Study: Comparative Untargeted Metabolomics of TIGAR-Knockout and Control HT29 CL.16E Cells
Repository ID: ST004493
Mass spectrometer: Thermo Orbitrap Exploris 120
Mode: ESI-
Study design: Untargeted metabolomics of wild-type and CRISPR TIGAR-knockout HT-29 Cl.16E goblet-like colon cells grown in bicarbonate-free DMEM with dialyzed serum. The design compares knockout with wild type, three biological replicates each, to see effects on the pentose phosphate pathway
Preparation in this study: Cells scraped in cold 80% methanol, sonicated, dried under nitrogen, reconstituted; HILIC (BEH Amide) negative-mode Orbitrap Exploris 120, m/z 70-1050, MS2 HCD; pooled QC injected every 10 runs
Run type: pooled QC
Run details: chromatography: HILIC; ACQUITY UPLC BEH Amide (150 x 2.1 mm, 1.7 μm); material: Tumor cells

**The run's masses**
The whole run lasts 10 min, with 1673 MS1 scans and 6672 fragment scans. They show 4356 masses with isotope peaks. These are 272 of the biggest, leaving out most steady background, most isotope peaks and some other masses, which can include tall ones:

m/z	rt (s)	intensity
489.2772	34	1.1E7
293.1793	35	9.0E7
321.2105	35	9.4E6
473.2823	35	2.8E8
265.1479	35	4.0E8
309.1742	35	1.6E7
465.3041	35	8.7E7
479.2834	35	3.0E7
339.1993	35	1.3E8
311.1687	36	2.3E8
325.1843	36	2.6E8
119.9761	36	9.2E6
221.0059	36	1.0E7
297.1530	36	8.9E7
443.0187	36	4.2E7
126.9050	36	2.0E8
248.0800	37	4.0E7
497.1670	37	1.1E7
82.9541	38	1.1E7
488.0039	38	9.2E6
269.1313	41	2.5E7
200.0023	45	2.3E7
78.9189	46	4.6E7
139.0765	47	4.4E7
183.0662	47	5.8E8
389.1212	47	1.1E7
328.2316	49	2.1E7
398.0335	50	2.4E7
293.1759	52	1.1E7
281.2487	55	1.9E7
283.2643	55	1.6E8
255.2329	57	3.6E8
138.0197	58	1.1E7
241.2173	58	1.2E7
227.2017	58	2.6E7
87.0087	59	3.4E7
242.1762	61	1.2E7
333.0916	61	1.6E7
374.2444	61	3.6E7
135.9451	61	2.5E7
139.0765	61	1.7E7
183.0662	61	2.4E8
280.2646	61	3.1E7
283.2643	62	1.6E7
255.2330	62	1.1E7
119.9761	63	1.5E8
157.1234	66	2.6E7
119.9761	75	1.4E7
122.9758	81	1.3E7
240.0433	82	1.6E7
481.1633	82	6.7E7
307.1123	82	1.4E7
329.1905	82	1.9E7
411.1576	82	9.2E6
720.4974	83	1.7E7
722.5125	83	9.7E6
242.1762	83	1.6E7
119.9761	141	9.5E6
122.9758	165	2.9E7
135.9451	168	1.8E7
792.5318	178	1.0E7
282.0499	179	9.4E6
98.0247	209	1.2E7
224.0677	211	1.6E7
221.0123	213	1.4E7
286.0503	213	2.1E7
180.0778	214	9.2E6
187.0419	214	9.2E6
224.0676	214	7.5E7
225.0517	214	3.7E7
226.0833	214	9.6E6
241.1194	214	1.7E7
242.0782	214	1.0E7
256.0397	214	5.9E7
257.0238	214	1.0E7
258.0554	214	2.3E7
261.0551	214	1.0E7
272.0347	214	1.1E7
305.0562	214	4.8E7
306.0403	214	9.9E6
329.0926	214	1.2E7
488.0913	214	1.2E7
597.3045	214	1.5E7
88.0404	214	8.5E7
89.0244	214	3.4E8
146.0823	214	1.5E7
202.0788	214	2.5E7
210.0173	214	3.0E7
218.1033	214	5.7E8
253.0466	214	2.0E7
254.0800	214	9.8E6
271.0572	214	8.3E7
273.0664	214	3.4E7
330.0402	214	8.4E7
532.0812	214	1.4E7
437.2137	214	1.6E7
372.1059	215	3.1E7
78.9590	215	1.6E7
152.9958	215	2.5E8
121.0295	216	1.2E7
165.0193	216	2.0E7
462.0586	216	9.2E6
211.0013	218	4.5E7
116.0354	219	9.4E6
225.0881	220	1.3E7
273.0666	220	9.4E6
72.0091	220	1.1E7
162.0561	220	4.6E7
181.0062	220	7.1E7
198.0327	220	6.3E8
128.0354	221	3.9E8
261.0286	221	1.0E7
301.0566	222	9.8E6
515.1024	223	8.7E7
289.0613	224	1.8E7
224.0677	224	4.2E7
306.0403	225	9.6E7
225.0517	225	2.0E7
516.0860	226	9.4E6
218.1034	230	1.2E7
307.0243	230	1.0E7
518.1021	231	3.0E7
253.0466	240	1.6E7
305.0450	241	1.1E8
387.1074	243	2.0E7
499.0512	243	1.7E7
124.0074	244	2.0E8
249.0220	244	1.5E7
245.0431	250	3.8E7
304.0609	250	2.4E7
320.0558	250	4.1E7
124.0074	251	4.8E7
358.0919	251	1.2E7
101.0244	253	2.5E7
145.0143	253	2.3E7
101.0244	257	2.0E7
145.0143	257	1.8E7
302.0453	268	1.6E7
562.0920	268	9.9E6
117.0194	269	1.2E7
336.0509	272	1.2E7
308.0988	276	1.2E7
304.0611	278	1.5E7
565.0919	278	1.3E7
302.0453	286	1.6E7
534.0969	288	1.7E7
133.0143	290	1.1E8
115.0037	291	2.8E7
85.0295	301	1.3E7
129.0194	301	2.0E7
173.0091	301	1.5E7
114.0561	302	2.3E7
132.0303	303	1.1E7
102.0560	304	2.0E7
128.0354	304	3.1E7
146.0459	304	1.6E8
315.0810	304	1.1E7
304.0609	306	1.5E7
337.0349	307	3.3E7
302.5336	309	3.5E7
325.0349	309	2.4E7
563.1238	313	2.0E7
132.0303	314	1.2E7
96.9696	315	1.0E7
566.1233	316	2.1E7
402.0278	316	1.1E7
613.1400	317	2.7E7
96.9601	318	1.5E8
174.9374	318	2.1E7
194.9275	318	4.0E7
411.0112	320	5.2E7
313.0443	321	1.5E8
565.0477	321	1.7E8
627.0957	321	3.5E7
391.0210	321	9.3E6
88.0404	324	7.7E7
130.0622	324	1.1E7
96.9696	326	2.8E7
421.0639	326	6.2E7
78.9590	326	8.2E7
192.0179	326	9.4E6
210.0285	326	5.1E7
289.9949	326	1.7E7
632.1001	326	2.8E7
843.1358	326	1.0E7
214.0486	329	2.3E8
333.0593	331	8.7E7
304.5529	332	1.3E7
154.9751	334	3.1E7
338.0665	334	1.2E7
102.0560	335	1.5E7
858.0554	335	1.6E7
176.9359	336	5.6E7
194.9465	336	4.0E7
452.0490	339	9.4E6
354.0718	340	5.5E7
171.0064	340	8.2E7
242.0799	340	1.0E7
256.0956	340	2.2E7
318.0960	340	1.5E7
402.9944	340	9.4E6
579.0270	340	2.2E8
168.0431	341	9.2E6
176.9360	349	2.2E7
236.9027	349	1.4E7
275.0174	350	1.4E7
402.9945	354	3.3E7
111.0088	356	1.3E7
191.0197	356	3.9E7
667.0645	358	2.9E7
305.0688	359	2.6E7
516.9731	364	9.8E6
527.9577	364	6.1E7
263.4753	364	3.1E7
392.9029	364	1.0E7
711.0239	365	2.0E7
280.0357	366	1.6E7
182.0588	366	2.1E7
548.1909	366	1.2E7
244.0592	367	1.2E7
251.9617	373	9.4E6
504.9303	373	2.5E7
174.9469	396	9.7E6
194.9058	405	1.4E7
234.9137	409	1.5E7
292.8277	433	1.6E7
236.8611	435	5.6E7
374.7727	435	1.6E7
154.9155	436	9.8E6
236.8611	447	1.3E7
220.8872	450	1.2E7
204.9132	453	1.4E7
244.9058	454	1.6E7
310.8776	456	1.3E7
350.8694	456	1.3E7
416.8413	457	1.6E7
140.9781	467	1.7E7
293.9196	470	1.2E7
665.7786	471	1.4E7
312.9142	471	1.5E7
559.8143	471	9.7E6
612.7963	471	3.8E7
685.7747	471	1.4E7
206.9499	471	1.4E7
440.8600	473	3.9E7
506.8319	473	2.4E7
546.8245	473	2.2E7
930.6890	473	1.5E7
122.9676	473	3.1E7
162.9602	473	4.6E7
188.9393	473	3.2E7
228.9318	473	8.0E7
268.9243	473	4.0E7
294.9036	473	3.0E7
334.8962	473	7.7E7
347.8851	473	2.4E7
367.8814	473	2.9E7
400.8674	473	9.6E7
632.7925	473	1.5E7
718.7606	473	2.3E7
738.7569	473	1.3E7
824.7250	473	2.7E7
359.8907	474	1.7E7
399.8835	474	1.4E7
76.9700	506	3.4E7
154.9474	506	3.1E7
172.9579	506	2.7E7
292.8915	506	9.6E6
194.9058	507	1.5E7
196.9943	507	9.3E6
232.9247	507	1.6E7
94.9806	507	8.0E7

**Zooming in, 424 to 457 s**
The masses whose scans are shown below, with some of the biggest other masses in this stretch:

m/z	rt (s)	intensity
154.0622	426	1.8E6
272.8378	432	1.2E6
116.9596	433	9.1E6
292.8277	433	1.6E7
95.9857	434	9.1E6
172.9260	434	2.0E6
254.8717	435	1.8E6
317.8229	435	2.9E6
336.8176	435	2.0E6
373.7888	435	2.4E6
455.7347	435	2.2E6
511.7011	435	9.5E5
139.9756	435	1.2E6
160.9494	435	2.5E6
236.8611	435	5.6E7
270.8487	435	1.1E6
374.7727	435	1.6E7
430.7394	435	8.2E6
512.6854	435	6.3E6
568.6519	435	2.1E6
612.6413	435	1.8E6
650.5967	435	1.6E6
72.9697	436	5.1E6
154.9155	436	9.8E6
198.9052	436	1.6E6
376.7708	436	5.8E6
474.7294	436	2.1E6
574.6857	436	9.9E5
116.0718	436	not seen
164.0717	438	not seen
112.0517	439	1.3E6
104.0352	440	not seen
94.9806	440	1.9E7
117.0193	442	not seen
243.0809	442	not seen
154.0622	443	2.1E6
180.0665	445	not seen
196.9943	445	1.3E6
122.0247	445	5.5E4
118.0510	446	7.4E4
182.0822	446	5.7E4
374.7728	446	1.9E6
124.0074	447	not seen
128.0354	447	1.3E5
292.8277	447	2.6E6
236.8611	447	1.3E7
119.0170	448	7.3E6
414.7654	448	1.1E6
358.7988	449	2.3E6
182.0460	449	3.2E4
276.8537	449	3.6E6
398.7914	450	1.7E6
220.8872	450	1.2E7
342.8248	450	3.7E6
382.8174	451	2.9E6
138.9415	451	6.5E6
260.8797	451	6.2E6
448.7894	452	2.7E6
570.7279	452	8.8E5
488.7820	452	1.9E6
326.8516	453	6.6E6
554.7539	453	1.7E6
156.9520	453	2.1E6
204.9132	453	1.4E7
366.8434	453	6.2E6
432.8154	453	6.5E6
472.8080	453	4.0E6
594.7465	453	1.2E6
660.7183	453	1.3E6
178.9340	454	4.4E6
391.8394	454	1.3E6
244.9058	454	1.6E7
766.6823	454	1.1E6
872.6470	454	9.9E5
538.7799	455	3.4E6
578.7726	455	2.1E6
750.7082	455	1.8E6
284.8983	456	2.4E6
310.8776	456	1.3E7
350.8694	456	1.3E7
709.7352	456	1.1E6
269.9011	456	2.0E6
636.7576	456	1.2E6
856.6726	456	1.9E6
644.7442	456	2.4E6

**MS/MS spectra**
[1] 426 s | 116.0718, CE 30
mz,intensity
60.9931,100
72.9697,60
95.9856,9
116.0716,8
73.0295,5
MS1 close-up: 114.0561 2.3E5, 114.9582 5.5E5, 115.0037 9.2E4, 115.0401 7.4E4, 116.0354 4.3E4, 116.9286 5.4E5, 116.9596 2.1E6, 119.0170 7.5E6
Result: Best ion formula, uncertain: C5H10NO2-. Some main peaks are unassigned, so the spectrum may be mixed.

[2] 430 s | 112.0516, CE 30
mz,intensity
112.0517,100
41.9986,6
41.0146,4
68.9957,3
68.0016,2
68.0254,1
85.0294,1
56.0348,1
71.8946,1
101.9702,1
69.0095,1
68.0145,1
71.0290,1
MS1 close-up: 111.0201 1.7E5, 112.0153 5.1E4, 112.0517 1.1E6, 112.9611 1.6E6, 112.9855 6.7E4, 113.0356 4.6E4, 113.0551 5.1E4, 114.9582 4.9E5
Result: Ion C4H6N3O-, likely [M-H]- of C4H7N3O; structure open.
Fragment ions:
41.9986 = CNO-
68.0016 = C2N2O-•
68.0145 = C3H2NO-
69.0095 = C2HN2O-
112.0517 = C4H6N3O- precursor
Possible structures for C4H7N3O [M-H]- (probability):
Creatinine, CN1CC(=O)NC1=N (10%)
something else (90%)

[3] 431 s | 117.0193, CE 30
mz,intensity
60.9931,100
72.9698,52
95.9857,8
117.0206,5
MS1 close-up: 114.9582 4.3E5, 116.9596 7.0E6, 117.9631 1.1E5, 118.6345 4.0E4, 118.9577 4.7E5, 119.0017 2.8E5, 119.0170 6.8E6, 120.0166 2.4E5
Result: The ion is C4H5O4-.
Fragment ions:
60.9931 = CHO3-
117.0206 = C4H5O4- precursor

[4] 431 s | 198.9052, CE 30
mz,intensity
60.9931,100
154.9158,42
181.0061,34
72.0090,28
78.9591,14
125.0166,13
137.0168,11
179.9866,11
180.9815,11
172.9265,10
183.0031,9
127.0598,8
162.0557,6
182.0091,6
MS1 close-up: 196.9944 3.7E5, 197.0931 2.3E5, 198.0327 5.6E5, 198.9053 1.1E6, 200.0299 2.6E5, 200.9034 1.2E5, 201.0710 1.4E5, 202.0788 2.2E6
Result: Precursor loses CO2 to 154.9158. No formula scored well. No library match.

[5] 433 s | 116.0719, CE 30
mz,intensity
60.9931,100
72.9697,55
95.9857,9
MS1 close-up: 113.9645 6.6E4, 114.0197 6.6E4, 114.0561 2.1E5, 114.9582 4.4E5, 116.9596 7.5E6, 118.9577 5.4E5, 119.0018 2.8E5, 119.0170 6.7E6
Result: Best ion formula, uncertain: C5H10NO2-. Some main peaks are unassigned, so the spectrum may be mixed.

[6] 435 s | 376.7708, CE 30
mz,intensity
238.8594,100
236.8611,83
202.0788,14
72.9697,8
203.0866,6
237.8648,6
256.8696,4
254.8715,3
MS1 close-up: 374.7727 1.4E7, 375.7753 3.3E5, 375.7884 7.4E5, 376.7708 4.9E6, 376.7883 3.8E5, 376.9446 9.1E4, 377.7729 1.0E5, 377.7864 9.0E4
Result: Likely inorganic or metal-containing ion.

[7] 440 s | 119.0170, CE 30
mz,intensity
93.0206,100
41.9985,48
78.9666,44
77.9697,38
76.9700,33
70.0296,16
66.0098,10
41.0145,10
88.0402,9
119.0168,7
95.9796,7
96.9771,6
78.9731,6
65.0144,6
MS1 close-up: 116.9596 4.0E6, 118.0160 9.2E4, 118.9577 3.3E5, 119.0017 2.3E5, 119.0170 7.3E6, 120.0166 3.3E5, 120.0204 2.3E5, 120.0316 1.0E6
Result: Precursor loses C3H6 to 76.9700. No formula scored well. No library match.

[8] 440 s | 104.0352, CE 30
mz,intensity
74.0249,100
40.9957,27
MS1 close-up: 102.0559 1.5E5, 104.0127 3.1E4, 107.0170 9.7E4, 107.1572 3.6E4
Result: Ion C3H6NO3-, likely [M-H]- of C3H7NO3; structure open. This scan alone may not settle the call.
Fragment ions:
74.0249 = C2H4NO2-
Possible structures for C3H7NO3 [M-H]- (probability):
2-nitro-1-propanol, CC(CO)[N+](=O)[O-] (26%)
SERINE, NC(CO)C(=O)O (9%)
3-Nitropropanol, O=[N+]([O-])CCCO (3%)
N,N-bis(hydroxymethyl)formamide, O=CN(CO)CO (3%)
something else (59%)

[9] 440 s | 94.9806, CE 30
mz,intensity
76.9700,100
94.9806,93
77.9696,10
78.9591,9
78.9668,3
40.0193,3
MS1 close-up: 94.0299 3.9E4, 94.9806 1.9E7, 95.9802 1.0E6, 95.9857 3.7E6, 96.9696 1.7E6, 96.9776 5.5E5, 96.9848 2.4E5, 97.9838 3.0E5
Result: Likely inorganic or metal-containing ion.

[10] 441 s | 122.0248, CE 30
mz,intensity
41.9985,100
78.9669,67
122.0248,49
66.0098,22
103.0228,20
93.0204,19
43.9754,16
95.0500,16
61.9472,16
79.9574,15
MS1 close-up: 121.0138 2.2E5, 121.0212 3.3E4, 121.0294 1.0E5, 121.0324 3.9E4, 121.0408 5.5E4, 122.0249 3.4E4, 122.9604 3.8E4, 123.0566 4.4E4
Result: The ion is C6H4NO2-.

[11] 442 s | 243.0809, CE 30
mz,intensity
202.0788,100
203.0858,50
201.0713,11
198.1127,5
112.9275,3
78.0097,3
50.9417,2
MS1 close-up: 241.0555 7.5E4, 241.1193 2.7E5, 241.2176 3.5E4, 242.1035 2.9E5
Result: Best ion formula, uncertain: C18H11O-.
Fragment ions:
201.0713 = C16H9-

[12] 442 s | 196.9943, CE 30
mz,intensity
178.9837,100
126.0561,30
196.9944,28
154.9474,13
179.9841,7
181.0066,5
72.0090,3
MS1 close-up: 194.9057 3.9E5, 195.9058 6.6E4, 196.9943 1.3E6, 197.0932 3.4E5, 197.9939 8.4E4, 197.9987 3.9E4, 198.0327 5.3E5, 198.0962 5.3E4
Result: Precursor loses H2O to 178.9837, C3H6 to 154.9474. Ranked ion formulas (unconfirmed): C5H9O4S2- 0.42. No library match.

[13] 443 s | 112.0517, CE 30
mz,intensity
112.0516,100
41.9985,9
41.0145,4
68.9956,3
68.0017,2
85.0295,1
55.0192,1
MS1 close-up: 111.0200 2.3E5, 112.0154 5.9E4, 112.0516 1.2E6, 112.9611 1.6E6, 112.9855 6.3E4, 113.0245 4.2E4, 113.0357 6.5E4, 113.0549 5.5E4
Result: Ion C4H6N3O-, likely [M-H]- of C4H7N3O; structure open.
Fragment ions:
41.9985 = CNO-
55.0192 = C3H3O-
68.0017 = C2N2O-•
112.0516 = C4H6N3O- precursor
Possible structures for C4H7N3O [M-H]- (probability):
Creatinine, CN1CC(=O)NC1=N (10%)
something else (90%)

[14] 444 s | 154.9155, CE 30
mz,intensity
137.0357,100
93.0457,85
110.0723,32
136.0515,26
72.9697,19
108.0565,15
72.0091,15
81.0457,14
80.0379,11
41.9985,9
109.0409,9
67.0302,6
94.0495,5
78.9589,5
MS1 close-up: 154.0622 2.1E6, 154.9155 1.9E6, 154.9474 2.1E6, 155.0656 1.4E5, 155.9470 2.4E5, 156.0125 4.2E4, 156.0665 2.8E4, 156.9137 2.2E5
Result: No formula scored well. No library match. The spectrum may be mixed.

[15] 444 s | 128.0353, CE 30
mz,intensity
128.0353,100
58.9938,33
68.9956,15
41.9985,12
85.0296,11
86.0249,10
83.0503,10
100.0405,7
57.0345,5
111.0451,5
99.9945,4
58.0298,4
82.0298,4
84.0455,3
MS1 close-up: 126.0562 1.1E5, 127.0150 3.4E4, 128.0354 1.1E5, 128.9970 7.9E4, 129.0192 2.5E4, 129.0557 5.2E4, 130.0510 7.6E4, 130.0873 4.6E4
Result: The ion is C5H6NO3-.

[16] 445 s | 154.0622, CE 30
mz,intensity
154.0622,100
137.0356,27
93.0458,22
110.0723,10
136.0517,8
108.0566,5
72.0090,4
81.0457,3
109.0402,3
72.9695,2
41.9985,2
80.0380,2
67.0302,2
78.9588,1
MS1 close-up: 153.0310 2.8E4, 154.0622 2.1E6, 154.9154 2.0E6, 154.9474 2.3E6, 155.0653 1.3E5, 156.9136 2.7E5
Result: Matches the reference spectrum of histidine. Formula C6H9N3O2, ion [M-H]-, structure c1(CC(N)C(=O)O)c[nH]cn1. (Organic acids and derivatives / Carboxylic acids and derivatives).
Fragment ions:
41.9985 = CNO-
67.0302 = C3H3N2-
72.0090 = C2H2NO2-
81.0457 = C4H5N2- (*Cc1c[nH]cn1)
93.0458 = C5H5N2-
108.0566 = C5H6N3-
109.0402 = C5H5N2O-
110.0723 = C5H8N3-
136.0517 = C6H6N3O-
137.0356 = C6H5N2O2-
154.0622 = C6H8N3O2- precursor

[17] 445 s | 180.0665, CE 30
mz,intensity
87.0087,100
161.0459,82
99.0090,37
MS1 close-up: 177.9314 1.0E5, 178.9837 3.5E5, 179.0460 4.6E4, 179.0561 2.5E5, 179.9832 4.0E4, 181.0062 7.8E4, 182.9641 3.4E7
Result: Ion C9H10NO3-, likely [M-H]- of C9H11NO3; structure open.
Fragment ions:
87.0087 = C3H3O3-
99.0090 = C4H3O3-

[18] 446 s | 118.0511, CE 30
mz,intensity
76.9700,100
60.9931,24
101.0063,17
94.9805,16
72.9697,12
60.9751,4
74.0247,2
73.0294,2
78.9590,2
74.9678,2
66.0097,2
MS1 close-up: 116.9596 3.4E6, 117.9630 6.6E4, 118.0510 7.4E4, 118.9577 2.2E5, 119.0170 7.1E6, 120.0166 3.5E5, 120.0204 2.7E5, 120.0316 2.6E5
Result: Ion C4H8NO3-, likely [M-H]- of C4H9NO3; structure open. Some main peaks are unassigned, so the spectrum may be mixed.

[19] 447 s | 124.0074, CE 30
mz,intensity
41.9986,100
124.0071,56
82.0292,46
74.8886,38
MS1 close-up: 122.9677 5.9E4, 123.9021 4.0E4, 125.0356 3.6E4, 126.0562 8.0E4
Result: Best ion formula, uncertain: C2H6NO3S-.
Fragment ions:
41.9986 = CNO-
124.0071 = C2H6NO3S- precursor
Possible structures for C2H7NO3S [M-H]- (probability):
Taurine, NCCS(=O)(=O)O (37%)
something else (63%)

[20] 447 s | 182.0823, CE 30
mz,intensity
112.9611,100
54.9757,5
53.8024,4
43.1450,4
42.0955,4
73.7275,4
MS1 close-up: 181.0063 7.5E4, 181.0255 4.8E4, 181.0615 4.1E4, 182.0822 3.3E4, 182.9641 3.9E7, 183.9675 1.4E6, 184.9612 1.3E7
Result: Best ion formula, uncertain: C9H12NO3-. This ion alone may not settle the call. Some main peaks are unassigned, so the spectrum may be mixed.

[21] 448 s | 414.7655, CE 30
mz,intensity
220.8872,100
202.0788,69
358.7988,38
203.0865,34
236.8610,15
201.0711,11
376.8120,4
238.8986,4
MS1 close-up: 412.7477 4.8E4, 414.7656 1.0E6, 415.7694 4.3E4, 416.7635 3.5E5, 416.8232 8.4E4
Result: Likely inorganic or metal-containing ion.

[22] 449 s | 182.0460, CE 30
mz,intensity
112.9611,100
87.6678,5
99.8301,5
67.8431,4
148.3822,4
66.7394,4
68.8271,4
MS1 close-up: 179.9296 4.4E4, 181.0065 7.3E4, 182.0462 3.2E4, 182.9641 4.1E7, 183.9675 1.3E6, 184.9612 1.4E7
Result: The ion is C8H8NO4-. This ion alone may not settle the call. Some main peaks are unassigned, so the spectrum may be mixed.

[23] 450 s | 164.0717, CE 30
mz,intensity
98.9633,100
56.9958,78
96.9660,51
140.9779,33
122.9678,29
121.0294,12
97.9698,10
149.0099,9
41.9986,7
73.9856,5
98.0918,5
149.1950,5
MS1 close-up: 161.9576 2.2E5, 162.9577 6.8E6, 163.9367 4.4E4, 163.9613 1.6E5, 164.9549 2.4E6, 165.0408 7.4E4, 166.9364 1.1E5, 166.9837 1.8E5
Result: Best ion formula, uncertain: C9H10NO2-.

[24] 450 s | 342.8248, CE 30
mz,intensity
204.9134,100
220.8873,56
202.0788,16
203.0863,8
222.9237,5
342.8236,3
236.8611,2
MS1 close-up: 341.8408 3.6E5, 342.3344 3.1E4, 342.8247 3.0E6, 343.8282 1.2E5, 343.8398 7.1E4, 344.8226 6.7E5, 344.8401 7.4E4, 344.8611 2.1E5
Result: Likely inorganic or metal-containing ion.

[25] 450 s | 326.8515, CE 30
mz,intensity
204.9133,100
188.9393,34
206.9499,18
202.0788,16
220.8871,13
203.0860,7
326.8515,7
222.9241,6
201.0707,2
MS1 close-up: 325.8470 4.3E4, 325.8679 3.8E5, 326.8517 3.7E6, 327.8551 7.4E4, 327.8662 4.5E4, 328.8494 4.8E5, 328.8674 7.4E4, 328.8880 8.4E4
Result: Likely inorganic or metal-containing ion.

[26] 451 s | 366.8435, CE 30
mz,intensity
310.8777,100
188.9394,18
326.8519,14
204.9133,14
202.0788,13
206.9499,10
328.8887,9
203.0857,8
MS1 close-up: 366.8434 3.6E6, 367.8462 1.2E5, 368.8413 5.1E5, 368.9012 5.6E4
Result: Likely inorganic or metal-containing ion.

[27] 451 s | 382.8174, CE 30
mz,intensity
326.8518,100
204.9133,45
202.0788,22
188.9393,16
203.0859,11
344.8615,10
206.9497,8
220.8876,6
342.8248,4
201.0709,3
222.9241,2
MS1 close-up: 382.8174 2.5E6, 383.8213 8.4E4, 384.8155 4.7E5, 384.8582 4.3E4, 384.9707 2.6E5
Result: Likely inorganic or metal-containing ion.

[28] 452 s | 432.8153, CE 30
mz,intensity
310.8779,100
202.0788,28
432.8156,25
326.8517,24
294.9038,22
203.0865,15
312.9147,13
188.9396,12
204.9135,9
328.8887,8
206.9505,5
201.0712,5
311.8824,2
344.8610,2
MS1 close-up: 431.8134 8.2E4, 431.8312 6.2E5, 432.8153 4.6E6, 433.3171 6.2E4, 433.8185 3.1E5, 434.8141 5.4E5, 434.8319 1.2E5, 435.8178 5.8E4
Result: Likely inorganic or metal-containing ion.

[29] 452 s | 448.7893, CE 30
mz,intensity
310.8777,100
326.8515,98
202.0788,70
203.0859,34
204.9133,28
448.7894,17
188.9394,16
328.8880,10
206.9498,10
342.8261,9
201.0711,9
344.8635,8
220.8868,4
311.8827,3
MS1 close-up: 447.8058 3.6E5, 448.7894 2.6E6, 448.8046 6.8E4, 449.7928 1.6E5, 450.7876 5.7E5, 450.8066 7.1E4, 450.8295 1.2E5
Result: Likely inorganic or metal-containing ion.

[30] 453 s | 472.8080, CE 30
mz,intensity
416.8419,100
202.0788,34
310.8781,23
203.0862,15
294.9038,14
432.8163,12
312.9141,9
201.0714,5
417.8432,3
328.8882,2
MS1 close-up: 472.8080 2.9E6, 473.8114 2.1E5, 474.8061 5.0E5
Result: Likely inorganic or metal-containing ion.

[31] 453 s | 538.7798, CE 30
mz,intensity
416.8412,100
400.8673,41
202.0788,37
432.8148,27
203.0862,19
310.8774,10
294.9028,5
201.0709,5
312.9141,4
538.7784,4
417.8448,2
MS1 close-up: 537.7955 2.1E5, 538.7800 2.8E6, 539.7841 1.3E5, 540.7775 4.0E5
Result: Likely inorganic or metal-containing ion.

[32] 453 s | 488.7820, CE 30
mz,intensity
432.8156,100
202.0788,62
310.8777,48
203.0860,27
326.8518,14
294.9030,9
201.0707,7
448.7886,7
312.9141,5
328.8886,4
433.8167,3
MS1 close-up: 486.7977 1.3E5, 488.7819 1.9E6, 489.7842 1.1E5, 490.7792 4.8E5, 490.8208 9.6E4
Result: Likely inorganic or metal-containing ion.

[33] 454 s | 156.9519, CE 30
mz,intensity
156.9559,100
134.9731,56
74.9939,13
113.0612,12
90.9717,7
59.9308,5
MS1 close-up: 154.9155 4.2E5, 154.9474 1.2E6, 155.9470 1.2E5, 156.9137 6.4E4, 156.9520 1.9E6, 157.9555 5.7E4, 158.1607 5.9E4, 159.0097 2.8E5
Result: Likely inorganic or metal-containing ion.

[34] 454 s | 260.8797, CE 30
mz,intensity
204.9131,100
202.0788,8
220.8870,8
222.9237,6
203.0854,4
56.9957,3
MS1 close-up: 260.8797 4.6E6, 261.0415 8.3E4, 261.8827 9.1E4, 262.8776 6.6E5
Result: Likely inorganic or metal-containing ion.

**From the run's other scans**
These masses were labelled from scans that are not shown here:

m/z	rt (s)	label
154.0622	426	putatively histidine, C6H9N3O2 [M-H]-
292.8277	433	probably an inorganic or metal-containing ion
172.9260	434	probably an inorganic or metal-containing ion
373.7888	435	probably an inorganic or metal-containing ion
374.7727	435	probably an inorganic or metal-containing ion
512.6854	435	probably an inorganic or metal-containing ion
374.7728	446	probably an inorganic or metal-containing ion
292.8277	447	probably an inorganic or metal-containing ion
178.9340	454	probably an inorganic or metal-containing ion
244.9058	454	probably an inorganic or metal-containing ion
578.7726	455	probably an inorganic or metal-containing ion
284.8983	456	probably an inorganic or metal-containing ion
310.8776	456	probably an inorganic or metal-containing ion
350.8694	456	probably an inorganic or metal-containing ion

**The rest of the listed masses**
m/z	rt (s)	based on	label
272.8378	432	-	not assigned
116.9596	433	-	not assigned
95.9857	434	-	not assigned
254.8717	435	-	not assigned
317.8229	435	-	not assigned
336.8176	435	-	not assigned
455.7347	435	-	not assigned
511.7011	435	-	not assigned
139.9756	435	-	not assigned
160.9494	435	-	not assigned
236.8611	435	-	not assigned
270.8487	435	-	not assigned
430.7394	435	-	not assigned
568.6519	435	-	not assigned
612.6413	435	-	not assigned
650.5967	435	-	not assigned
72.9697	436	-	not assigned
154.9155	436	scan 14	not assigned
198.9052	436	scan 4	not assigned
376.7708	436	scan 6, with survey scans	probably an isotope peak of 374.7727
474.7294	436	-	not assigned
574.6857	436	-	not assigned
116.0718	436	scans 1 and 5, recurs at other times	tentatively C5H10NO2- (the spectrum may be mixed) (not in the survey scan, so doubtful) (perhaps background, or a peak's tail)
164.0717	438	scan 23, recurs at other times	tentatively C9H10NO2- (not in the survey scan, so doubtful) (perhaps background, or a peak's tail)
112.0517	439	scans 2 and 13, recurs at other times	probably C4H7N3O [M-H]- (perhaps background, or a peak's tail)
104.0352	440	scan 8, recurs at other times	probably C3H7NO3 [M-H]- (not in the survey scan, so doubtful) (perhaps background, or a peak's tail)
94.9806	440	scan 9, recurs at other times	probably an inorganic or metal-containing ion (perhaps background, or a peak's tail)
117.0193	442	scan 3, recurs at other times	C4H5O4- (not in the survey scan, so doubtful) (perhaps background, or a peak's tail)
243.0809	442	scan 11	tentatively C18H11O- (not in the survey scan, so doubtful)
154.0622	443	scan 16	putatively histidine, C6H9N3O2 [M-H]-
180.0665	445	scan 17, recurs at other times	probably C9H11NO3 [M-H]- (not in the survey scan, so doubtful) (perhaps background, or a peak's tail)
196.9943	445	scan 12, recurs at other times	not assigned (perhaps background, or a peak's tail)
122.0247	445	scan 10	probably C6H4NO2-
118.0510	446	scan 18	probably C4H9NO3 [M-H]- (the spectrum may be mixed)
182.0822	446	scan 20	tentatively C9H12NO3- (the spectrum may be mixed)
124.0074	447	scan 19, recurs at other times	tentatively C2H6NO3S- (not in the survey scan, so doubtful) (perhaps background, or a peak's tail)
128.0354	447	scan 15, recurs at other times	probably C5H6NO3- (perhaps background, or a peak's tail)
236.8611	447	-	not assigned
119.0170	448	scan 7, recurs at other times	not assigned (perhaps background, or a peak's tail)
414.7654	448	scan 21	probably an inorganic or metal-containing ion
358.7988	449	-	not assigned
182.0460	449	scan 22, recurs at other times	probably C8H8NO4- (the spectrum may be mixed) (perhaps background, or a peak's tail)
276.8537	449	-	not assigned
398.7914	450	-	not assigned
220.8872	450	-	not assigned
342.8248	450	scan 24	probably an inorganic or metal-containing ion
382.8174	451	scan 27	probably an inorganic or metal-containing ion
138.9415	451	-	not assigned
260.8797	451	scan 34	probably an inorganic or metal-containing ion
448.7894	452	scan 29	probably an inorganic or metal-containing ion
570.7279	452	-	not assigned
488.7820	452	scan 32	probably an inorganic or metal-containing ion
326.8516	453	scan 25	probably an inorganic or metal-containing ion
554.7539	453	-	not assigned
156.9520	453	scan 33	probably an inorganic or metal-containing ion
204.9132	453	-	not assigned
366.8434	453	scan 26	probably an inorganic or metal-containing ion
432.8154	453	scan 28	probably an inorganic or metal-containing ion
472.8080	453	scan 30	probably an inorganic or metal-containing ion
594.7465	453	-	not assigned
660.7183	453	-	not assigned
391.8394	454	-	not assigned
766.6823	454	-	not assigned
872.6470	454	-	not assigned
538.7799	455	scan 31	probably an inorganic or metal-containing ion
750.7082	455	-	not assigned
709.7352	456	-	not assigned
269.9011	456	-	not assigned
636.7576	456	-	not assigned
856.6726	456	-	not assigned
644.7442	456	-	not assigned